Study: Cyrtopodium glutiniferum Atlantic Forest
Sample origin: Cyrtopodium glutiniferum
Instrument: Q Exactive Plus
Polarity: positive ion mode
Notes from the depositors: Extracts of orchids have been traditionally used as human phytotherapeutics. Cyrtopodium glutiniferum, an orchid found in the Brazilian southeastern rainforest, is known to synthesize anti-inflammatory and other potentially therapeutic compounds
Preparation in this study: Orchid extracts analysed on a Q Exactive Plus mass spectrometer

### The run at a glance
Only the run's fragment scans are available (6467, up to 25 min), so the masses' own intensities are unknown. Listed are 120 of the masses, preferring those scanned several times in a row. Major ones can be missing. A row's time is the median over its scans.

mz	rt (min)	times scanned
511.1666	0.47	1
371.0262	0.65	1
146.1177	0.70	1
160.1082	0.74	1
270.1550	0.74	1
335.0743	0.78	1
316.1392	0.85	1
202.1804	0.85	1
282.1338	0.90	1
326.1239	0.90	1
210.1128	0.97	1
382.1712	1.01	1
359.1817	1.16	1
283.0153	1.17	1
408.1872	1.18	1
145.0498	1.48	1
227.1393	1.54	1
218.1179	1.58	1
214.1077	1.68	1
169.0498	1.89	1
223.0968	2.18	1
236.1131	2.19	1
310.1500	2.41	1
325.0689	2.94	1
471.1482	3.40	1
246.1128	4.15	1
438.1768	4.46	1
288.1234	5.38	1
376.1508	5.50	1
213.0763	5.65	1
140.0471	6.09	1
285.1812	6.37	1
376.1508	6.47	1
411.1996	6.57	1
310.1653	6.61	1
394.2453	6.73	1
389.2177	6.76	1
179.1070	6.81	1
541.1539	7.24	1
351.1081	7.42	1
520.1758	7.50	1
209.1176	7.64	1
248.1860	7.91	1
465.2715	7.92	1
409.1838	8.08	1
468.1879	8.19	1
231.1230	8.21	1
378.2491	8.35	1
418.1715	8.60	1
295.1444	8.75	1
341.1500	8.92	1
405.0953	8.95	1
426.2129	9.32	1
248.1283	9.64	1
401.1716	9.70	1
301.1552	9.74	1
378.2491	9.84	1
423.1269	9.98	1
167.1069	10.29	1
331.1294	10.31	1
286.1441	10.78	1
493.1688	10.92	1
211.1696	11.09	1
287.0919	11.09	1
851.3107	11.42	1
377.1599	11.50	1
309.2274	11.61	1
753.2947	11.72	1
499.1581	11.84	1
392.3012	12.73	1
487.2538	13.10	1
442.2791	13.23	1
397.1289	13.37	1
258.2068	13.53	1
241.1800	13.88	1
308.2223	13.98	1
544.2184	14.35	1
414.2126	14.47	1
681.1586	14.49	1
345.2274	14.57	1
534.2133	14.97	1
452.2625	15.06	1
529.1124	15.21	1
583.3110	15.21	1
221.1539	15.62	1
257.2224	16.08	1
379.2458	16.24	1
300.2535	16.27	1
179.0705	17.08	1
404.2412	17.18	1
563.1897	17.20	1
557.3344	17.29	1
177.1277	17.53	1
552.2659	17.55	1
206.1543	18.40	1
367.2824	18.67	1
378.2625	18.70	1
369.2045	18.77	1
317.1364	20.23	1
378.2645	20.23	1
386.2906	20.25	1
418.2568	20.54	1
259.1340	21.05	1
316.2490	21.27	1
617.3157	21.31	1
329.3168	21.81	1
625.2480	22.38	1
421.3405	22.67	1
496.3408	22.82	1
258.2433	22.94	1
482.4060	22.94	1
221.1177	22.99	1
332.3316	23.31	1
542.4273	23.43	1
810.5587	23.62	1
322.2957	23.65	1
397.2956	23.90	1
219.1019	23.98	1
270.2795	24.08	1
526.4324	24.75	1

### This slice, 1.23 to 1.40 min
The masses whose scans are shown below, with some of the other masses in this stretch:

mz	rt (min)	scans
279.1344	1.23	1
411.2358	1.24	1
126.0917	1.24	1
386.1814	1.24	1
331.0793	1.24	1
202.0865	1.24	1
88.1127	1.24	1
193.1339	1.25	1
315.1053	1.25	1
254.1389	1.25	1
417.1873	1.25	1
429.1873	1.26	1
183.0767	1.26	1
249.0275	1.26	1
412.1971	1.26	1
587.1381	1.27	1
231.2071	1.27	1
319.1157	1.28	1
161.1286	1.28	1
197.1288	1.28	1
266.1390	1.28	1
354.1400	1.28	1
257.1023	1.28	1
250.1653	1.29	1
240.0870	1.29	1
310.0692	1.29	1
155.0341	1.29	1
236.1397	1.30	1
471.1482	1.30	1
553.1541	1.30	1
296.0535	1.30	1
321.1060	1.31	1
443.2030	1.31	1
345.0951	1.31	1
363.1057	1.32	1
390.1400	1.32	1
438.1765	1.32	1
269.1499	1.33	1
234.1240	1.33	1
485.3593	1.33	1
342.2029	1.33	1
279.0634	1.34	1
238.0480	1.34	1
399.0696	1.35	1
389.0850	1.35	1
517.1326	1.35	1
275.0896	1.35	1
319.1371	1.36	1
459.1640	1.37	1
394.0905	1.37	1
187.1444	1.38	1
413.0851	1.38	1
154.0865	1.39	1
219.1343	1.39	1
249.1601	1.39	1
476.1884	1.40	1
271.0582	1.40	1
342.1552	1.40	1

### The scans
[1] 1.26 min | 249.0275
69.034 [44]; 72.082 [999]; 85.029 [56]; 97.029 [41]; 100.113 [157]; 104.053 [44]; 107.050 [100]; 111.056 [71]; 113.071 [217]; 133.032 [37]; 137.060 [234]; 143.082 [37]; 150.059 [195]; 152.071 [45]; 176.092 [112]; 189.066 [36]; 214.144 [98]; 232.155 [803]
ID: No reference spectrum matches. Formula: undetermined. By mass alone: 113.071 C5H9N2O+, 111.056 C5H7N2O+, 85.029 C4H5O2+.

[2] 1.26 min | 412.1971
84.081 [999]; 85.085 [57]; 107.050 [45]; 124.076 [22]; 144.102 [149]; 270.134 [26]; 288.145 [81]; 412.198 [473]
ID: Tentative composition C20H30NO8+.
Peak assignments: m/z 412.198 C20H30NO8+ (precursor); m/z 288.145 C13H22NO6+; m/z 144.102 C7H14NO2+; m/z 107.050 C7H7O+; m/z 84.081 C5H10N+

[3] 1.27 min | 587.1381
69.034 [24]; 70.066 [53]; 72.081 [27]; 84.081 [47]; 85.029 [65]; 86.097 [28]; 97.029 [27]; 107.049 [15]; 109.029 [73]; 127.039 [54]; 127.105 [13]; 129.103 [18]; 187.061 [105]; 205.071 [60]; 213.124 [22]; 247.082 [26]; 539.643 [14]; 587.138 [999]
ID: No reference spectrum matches. Formula: undetermined. By mass alone: 129.103 C6H13N2O+, 109.029 C6H5O2+, 107.049 C7H7O+, 97.029 C5H5O2+, 86.097 C5H12N+, 85.029 C4H5O2+, 84.081 C5H10N+, 72.081 C4H10N+, 70.066 C4H8N+, 69.034 C4H5O+. Commonly read as 86.097 (leucine or isoleucine immonium), 84.081 (lysine or pipecolate immonium), 70.066 (proline immonium), though other structures fit.

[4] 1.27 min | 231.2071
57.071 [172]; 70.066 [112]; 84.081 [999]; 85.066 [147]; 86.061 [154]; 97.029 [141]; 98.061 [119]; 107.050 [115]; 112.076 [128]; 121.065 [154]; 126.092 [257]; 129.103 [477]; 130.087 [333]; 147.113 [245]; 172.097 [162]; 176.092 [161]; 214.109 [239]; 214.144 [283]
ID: Tentative composition C12H27N2O2+. The call may need more than this one scan.
Chance of each structure for C12H26N2O2 [M+H]+: 2-amino-6-(dipropylamino)hexanoic acid, CCCN(CCC)CCCCC(N)C(=O)O (0.15); 2-amino-6-(hexylamino)hexanoic acid, CCCCCCNCCCCC(N)C(=O)O (0.14); not listed (0.71)
Peak assignments: m/z 147.113 C6H15N2O2+ (C6H12 lost); m/z 130.087 C6H12NO2+; m/z 129.103 C6H13N2O+; m/z 126.092 C7H12NO+; m/z 121.065 C8H9O+; m/z 112.076 C6H10NO+; m/z 107.050 C7H7O+; m/z 98.061 C5H8NO+; m/z 97.029 C5H5O2+; m/z 86.061 C4H8NO+; m/z 85.066 C5H9O+; m/z 84.081 C5H10N+; m/z 70.066 C4H8N+; m/z 57.071 C4H9+

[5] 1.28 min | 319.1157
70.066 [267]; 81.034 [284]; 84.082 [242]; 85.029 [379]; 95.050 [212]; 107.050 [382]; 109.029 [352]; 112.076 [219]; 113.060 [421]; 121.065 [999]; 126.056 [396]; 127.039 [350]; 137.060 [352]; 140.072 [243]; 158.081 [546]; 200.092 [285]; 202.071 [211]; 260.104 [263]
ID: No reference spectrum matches. Formula: undetermined. By mass alone: 140.072 C7H10NO2+, 137.060 C8H9O2+, 127.039 C6H7O3+, 126.056 C6H8NO2+, 121.065 C8H9O+, 113.060 C6H9O2+, 112.076 C6H10NO+, 109.029 C6H5O2+, 107.050 C7H7O+, 95.050 C6H7O+, 85.029 C4H5O2+, 84.082 C5H10N+, 81.034 C5H5O+. Commonly read as 84.082 (lysine or pipecolate immonium), though other structures fit.

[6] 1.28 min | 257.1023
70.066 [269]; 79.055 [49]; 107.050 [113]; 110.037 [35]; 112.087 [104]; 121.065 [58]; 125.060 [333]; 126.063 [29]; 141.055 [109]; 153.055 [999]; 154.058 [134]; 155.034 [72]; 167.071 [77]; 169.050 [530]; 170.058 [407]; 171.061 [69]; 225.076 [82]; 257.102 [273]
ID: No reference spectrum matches. Formula: undetermined. Losses from the precursor: C5H8O4 to 125.060. By mass alone: 155.034 C7H7O4+, 153.055 C8H9O3+, 141.055 C7H9O3+, 125.060 C7H9O2+, 121.065 C8H9O+, 112.087 C5H10N3+, 107.050 C7H7O+, 70.066 C4H8N+. Commonly read as 70.066 (proline immonium), though other structures fit.

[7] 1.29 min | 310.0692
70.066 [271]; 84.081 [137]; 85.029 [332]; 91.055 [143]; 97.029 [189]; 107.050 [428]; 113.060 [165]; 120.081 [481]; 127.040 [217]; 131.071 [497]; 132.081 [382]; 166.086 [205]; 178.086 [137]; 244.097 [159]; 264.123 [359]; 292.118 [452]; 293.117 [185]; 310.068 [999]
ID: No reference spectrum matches. Formula: undetermined. By mass alone: 132.081 C9H10N+, 131.071 C6H11O3+, 127.040 C6H7O3+, 120.081 C8H10N+, 113.060 C6H9O2+, 107.050 C7H7O+, 97.029 C5H5O2+, 91.055 C7H7+, 85.029 C4H5O2+, 84.081 C5H10N+. Commonly read as 120.081 (phenylalanine immonium), 91.055 (benzyl or tropylium), 84.081 (lysine or pipecolate immonium), though other structures fit.

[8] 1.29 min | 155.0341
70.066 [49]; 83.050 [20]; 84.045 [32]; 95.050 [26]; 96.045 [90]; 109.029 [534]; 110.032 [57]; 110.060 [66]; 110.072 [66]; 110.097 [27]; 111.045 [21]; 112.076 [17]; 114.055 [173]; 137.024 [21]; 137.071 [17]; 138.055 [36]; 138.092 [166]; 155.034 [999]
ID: Likely formula C7H6O4 ([M+H]+, ion C7H7O4+).

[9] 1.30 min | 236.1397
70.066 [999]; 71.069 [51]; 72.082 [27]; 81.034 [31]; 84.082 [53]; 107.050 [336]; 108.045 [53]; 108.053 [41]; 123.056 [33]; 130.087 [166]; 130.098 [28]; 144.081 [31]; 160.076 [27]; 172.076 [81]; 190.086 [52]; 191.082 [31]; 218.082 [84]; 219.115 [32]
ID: Composition C12H18N3O2+; not identified further.
Peak assignments: m/z 190.086 C11H12NO2+ (CH6N2 lost); m/z 172.076 C11H10NO+; m/z 130.087 C6H12NO2+; m/z 108.045 C6H6NO+; m/z 107.050 C7H7O+; m/z 84.082 C5H10N+; m/z 70.066 C4H8N+

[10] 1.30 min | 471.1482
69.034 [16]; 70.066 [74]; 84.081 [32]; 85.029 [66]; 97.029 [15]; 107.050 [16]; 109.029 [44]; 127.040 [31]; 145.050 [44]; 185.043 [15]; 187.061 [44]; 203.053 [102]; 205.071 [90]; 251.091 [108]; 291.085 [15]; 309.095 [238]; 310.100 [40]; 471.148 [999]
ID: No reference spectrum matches. Formula: undetermined. Losses from the precursor: C6H10O5 to 309.095. By mass alone: 145.050 C6H9O4+, 127.040 C6H7O3+, 109.029 C6H5O2+, 107.050 C7H7O+, 97.029 C5H5O2+, 85.029 C4H5O2+, 84.081 C5H10N+, 69.034 C4H5O+.

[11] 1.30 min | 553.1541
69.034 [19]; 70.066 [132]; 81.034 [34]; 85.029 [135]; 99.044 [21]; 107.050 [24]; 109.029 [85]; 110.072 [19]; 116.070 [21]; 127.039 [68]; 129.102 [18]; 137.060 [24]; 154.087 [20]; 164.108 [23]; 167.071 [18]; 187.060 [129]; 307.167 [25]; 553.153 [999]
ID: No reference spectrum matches. Formula: undetermined. By mass alone: 167.071 C9H11O3+, 164.108 C10H14NO+, 154.087 C8H12NO2+, 110.072 C5H8N3+, 109.029 C6H5O2+, 107.050 C7H7O+, 99.044 C5H7O2+, 85.029 C4H5O2+, 81.034 C5H5O+, 70.066 C4H8N+, 69.034 C4H5O+. Commonly read as 70.066 (proline immonium), though other structures fit.

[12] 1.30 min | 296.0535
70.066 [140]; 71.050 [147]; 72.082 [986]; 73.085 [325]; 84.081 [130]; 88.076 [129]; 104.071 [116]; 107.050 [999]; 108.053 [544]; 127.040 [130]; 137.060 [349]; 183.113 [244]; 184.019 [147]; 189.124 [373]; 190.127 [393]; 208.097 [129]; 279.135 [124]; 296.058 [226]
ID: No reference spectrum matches. Formula: undetermined. By mass alone: 127.040 C6H7O3+, 107.050 C7H7O+, 104.071 C4H10NO2+, 88.076 C4H10NO+, 84.081 C5H10N+, 72.082 C4H10N+, 71.050 C4H7O+, 70.066 C4H8N+.

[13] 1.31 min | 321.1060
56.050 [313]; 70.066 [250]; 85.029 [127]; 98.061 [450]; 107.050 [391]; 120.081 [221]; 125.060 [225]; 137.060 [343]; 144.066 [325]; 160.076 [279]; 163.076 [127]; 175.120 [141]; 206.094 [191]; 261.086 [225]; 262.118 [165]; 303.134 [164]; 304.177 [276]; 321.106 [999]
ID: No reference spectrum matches. Formula: undetermined. Losses from the precursor: C2H4O2 to 261.086. By mass alone: 160.076 C10H10NO+, 144.066 C6H10NO3+, 125.060 C7H9O2+, 120.081 C8H10N+, 107.050 C7H7O+, 98.061 C5H8NO+, 85.029 C4H5O2+, 70.066 C4H8N+. Commonly read as 120.081 (phenylalanine immonium), 70.066 (proline immonium), though other structures fit.

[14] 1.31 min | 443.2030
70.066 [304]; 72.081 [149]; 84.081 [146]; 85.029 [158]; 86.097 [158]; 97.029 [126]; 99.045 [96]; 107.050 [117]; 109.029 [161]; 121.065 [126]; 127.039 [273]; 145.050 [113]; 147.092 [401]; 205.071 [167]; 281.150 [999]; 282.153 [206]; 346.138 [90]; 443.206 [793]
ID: Tentative composition C20H31N2O9+. This ion alone may not settle the call.
Peak assignments: m/z 443.206 C20H31N2O9+ (precursor); m/z 281.150 C14H21N2O4+; m/z 205.071 C8H13O6+; m/z 147.092 C9H11N2+; m/z 145.050 C6H9O4+; m/z 127.039 C6H7O3+; m/z 121.065 C8H9O+; m/z 109.029 C6H5O2+; m/z 107.050 C7H7O+; m/z 99.045 C5H7O2+; m/z 97.029 C5H5O2+; m/z 86.097 C5H12N+; m/z 85.029 C4H5O2+; m/z 84.081 C5H10N+; m/z 72.081 C4H10N+; m/z 70.066 C4H8N+

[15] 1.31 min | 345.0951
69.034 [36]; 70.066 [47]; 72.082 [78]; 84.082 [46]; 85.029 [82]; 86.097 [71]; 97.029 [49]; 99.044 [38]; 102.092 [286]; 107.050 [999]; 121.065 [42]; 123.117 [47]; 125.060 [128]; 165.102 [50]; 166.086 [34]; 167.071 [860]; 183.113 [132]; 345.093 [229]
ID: Tentative composition C16H18NaO7+. This ion alone may not settle the call.
Peak assignments: m/z 345.093 C16H18NaO7+ (precursor); m/z 167.071 C9H11O3+; m/z 125.060 C7H9O2+; m/z 123.117 C9H15+; m/z 121.065 C8H9O+; m/z 107.050 C7H7O+; m/z 97.029 C5H5O2+; m/z 85.029 C4H5O2+

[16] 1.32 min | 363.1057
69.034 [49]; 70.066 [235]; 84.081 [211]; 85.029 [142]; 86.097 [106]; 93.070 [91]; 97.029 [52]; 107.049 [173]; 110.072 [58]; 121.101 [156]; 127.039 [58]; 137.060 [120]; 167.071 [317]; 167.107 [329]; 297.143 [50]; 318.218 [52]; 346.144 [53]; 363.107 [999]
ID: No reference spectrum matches. Formula candidates: C14H15N6O6+ 0.14. By mass alone: 167.107 C10H15O2+, 127.039 C6H7O3+, 110.072 C5H8N3+, 107.049 C7H7O+, 97.029 C5H5O2+, 93.070 C7H9+, 86.097 C5H12N+, 85.029 C4H5O2+, 84.081 C5H10N+, 70.066 C4H8N+, 69.034 C4H5O+. Commonly read as 110.072 (histidine immonium), 86.097 (leucine or isoleucine immonium), 84.081 (lysine or pipecolate immonium), though other structures fit.

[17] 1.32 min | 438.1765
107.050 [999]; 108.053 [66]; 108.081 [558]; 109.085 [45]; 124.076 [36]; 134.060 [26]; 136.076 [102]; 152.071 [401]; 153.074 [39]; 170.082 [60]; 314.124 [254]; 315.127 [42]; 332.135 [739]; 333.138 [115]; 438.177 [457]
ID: Tentative composition C21H28NO9+.
Peak assignments: m/z 438.177 C21H28NO9+ (precursor); m/z 170.082 C8H12NO3+; m/z 152.071 C8H10NO2+; m/z 136.076 C8H10NO+; m/z 108.081 C7H10N+; m/z 107.050 C7H7O+

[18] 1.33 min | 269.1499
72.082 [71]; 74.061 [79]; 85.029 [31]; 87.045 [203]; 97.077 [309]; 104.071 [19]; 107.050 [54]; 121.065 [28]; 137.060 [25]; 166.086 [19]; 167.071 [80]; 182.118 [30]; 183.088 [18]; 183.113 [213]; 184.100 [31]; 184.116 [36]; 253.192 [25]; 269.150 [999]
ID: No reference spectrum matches. Formula candidates: C13H21N2O4+ 0.89. Top candidate: [M+H]+ of C13H20N2O4. If C13H21N2O4+: assigned ions: 183.113 C9H15N2O2+, 182.118 C10H16NO2+, 167.071 C9H11O3+, 166.086 C9H12NO2+, 137.060 C8H9O2+, 121.065 C8H9O+, 107.050 C7H7O+, 104.071 C4H10NO2+, 97.077 C5H9N2+, 87.045 C4H7O2+, 85.029 C4H5O2+, 74.061 C3H8NO+, 72.082 C4H10N+.

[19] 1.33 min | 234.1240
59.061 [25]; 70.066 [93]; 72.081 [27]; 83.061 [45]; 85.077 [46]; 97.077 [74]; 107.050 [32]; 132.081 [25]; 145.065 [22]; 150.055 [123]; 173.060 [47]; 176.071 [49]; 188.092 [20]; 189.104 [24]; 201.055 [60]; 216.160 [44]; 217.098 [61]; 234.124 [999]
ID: Tentative composition C12H16N3O2+.
Peak assignments: m/z 234.124 C12H16N3O2+ (precursor); m/z 217.098 C12H13N2O2+ (NH3 lost); m/z 189.104 C11H13N2O+ (CH3NO lost); m/z 176.071 C10H10NO2+ (C2H6N2 lost); m/z 173.060 C11H9O2+ (CH7N3 lost); m/z 150.055 C8H8NO2+ (C4H8N2 lost); m/z 145.065 C10H9O+ (C2H7N3O lost); m/z 132.081 C9H10N+; m/z 107.050 C7H7O+; m/z 97.077 C5H9N2+; m/z 85.077 C4H9N2+; m/z 83.061 C4H7N2+; m/z 72.081 C4H10N+; m/z 70.066 C4H8N+; m/z 59.061 C2H7N2+

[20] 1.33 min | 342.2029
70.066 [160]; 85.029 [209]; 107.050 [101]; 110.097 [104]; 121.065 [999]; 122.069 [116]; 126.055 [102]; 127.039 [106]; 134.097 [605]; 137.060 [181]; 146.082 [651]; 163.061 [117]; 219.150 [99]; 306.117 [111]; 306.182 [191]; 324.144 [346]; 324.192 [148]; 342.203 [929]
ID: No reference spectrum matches. Formula candidates: C16H28N3O5+ 0.89. Top candidate: [M+H]+ of C16H27N3O5. If C16H28N3O5+: assigned product ions: 219.150 C13H19N2O+, 163.061 C6H11O5+, 146.082 C6H12NO3+, 137.060 C8H9O2+, 134.097 C9H12N+, 127.039 C6H7O3+, 126.055 C6H8NO2+, 121.065 C8H9O+, 110.097 C7H12N+, 107.050 C7H7O+, 85.029 C4H5O2+, 70.066 C4H8N+. Losses from the precursor: 2 H2O to 306.182.

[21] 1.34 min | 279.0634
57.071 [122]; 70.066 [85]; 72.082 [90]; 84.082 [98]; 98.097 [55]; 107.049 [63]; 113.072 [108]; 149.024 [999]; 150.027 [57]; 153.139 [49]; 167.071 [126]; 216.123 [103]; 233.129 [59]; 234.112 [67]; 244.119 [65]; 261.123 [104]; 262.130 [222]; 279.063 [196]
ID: Tentative composition C15H12NaO4+. This ion alone may not settle the call.
Peak assignments: m/z 279.063 C15H12NaO4+ (precursor); m/z 149.024 C8H5O3+; m/z 107.049 C7H7O+

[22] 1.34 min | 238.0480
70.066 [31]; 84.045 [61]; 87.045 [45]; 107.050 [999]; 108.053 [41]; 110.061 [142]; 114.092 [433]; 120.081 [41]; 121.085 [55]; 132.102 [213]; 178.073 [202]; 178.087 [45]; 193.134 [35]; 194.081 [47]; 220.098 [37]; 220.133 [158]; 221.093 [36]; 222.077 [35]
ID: Tentative composition C12H9NNaO3+. This ion alone may not settle the call.

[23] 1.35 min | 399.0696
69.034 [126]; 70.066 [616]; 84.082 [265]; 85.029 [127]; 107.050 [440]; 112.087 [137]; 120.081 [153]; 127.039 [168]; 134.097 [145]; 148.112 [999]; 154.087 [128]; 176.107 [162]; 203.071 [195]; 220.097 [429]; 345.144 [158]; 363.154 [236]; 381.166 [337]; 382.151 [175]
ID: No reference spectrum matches. Formula: undetermined. By mass alone: 154.087 C8H12NO2+, 148.112 C10H14N+, 134.097 C9H12N+, 127.039 C6H7O3+, 120.081 C8H10N+, 112.087 C5H10N3+, 107.050 C7H7O+, 85.029 C4H5O2+, 84.082 C5H10N+, 70.066 C4H8N+, 69.034 C4H5O+. Commonly read as 120.081 (phenylalanine immonium), 84.082 (lysine or pipecolate immonium), 70.066 (proline immonium), though other structures fit.

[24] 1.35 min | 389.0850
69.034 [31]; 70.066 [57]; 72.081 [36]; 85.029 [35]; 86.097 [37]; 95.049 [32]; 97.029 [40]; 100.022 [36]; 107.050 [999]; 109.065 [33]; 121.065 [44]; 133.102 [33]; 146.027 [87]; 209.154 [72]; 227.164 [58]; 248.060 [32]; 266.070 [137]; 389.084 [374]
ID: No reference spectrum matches. Formula: undetermined. By mass alone: 107.050 C7H7O+, 70.066 C4H8N+.

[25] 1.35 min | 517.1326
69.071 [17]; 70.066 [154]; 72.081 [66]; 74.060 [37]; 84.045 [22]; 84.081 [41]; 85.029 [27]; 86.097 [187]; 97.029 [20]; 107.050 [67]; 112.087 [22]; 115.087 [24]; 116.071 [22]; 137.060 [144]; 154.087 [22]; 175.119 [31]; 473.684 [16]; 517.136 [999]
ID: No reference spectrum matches. Formula: undetermined. By mass alone: 154.087 C8H12NO2+, 137.060 C8H9O2+, 116.071 C5H10NO2+, 112.087 C5H10N3+, 107.050 C7H7O+, 97.029 C5H5O2+, 86.097 C5H12N+, 84.081 C5H10N+, 84.045 C4H6NO+, 74.060 C3H8NO+, 72.081 C4H10N+, 69.071 C5H9+. Commonly read as 86.097 (leucine or isoleucine immonium), 84.081 (lysine or pipecolate immonium), though other structures fit.

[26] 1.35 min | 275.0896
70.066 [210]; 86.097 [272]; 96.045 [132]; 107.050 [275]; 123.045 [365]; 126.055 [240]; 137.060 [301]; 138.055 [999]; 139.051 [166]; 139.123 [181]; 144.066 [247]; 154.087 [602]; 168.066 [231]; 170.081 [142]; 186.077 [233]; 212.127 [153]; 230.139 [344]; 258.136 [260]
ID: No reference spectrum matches. Formula: undetermined. By mass alone: 154.087 C8H12NO2+, 144.066 C6H10NO3+, 139.123 C8H15N2+, 139.051 C6H7N2O2+, 138.055 C7H8NO2+, 126.055 C6H8NO2+, 123.045 C7H7O2+, 107.050 C7H7O+, 96.045 C5H6NO+, 86.097 C5H12N+, 70.066 C4H8N+. Commonly read as 86.097 (leucine or isoleucine immonium), 70.066 (proline immonium), though other structures fit.

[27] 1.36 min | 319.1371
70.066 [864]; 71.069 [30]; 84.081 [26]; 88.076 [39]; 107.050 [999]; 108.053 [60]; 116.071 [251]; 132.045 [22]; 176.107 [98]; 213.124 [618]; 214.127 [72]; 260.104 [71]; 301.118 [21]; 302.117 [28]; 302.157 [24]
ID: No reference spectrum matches. Formula: undetermined. By mass alone: 116.071 C5H10NO2+, 107.050 C7H7O+, 70.066 C4H8N+. Commonly read as 70.066 (proline immonium), though other structures fit.

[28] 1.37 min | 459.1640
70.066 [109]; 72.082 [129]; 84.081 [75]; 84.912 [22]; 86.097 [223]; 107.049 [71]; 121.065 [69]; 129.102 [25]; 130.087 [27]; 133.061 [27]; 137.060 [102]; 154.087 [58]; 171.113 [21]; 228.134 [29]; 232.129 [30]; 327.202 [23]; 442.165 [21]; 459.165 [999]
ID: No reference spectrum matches. Formula: undetermined. By mass alone: 171.113 C8H15N2O2+, 154.087 C8H12NO2+, 130.087 C6H12NO2+, 129.102 C6H13N2O+, 121.065 C8H9O+, 107.049 C7H7O+, 86.097 C5H12N+, 84.081 C5H10N+, 72.082 C4H10N+, 70.066 C4H8N+. Commonly read as 86.097 (leucine or isoleucine immonium), 84.081 (lysine or pipecolate immonium), 70.066 (proline immonium), though other structures fit.

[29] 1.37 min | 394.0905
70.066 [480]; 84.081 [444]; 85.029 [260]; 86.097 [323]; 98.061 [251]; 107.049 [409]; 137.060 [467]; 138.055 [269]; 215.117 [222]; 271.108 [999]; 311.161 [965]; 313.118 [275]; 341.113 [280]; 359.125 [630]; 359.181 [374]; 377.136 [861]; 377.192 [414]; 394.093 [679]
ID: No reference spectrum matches. Formula: undetermined. By mass alone: 107.049 C7H7O+, 98.061 C5H8NO+, 86.097 C5H12N+, 85.029 C4H5O2+, 84.081 C5H10N+. Commonly read as 86.097 (leucine or isoleucine immonium), 84.081 (lysine or pipecolate immonium), though other structures fit.

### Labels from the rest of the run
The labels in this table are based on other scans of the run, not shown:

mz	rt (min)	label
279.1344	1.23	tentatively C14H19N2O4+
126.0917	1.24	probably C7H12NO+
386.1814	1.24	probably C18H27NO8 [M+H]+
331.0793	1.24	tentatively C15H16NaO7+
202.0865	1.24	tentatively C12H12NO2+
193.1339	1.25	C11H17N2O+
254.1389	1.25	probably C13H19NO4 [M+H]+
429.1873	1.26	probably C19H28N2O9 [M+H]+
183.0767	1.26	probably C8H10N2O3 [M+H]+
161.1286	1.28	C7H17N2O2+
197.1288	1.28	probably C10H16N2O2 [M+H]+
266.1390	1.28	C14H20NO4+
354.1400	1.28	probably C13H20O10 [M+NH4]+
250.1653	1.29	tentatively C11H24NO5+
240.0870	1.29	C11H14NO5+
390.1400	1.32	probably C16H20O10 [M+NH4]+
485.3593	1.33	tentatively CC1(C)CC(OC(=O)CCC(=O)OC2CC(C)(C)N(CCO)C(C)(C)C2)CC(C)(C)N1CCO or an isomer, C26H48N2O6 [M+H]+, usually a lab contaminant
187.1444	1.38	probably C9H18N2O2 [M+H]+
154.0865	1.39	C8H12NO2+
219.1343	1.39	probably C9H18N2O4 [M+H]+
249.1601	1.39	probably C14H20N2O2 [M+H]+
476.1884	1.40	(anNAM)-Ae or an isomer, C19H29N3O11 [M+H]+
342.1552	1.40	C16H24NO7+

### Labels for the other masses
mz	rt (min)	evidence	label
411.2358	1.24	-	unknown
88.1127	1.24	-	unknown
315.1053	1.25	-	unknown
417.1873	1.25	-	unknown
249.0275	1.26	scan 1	unknown
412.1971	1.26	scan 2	tentatively C20H30NO8+
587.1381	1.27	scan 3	unknown
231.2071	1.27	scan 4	tentatively C12H27N2O2+
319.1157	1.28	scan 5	unknown
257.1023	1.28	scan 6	unknown
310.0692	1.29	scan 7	unknown
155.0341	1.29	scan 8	probably C7H6O4 [M+H]+
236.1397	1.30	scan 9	C12H18N3O2+
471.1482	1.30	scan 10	unknown
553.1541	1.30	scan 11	unknown
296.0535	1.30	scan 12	unknown
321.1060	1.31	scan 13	unknown
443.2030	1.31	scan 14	tentatively C20H31N2O9+
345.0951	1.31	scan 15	tentatively C16H18NaO7+
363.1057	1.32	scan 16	unknown
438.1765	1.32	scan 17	tentatively C21H28NO9+
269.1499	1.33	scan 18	unknown
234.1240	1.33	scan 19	tentatively C12H16N3O2+
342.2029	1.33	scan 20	unknown
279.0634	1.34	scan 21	tentatively C15H12NaO4+
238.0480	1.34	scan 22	tentatively C12H9NNaO3+
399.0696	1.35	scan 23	unknown
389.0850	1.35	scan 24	unknown
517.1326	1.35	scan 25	unknown
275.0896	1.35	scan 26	unknown
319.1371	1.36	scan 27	unknown
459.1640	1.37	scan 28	unknown
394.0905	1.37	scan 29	unknown
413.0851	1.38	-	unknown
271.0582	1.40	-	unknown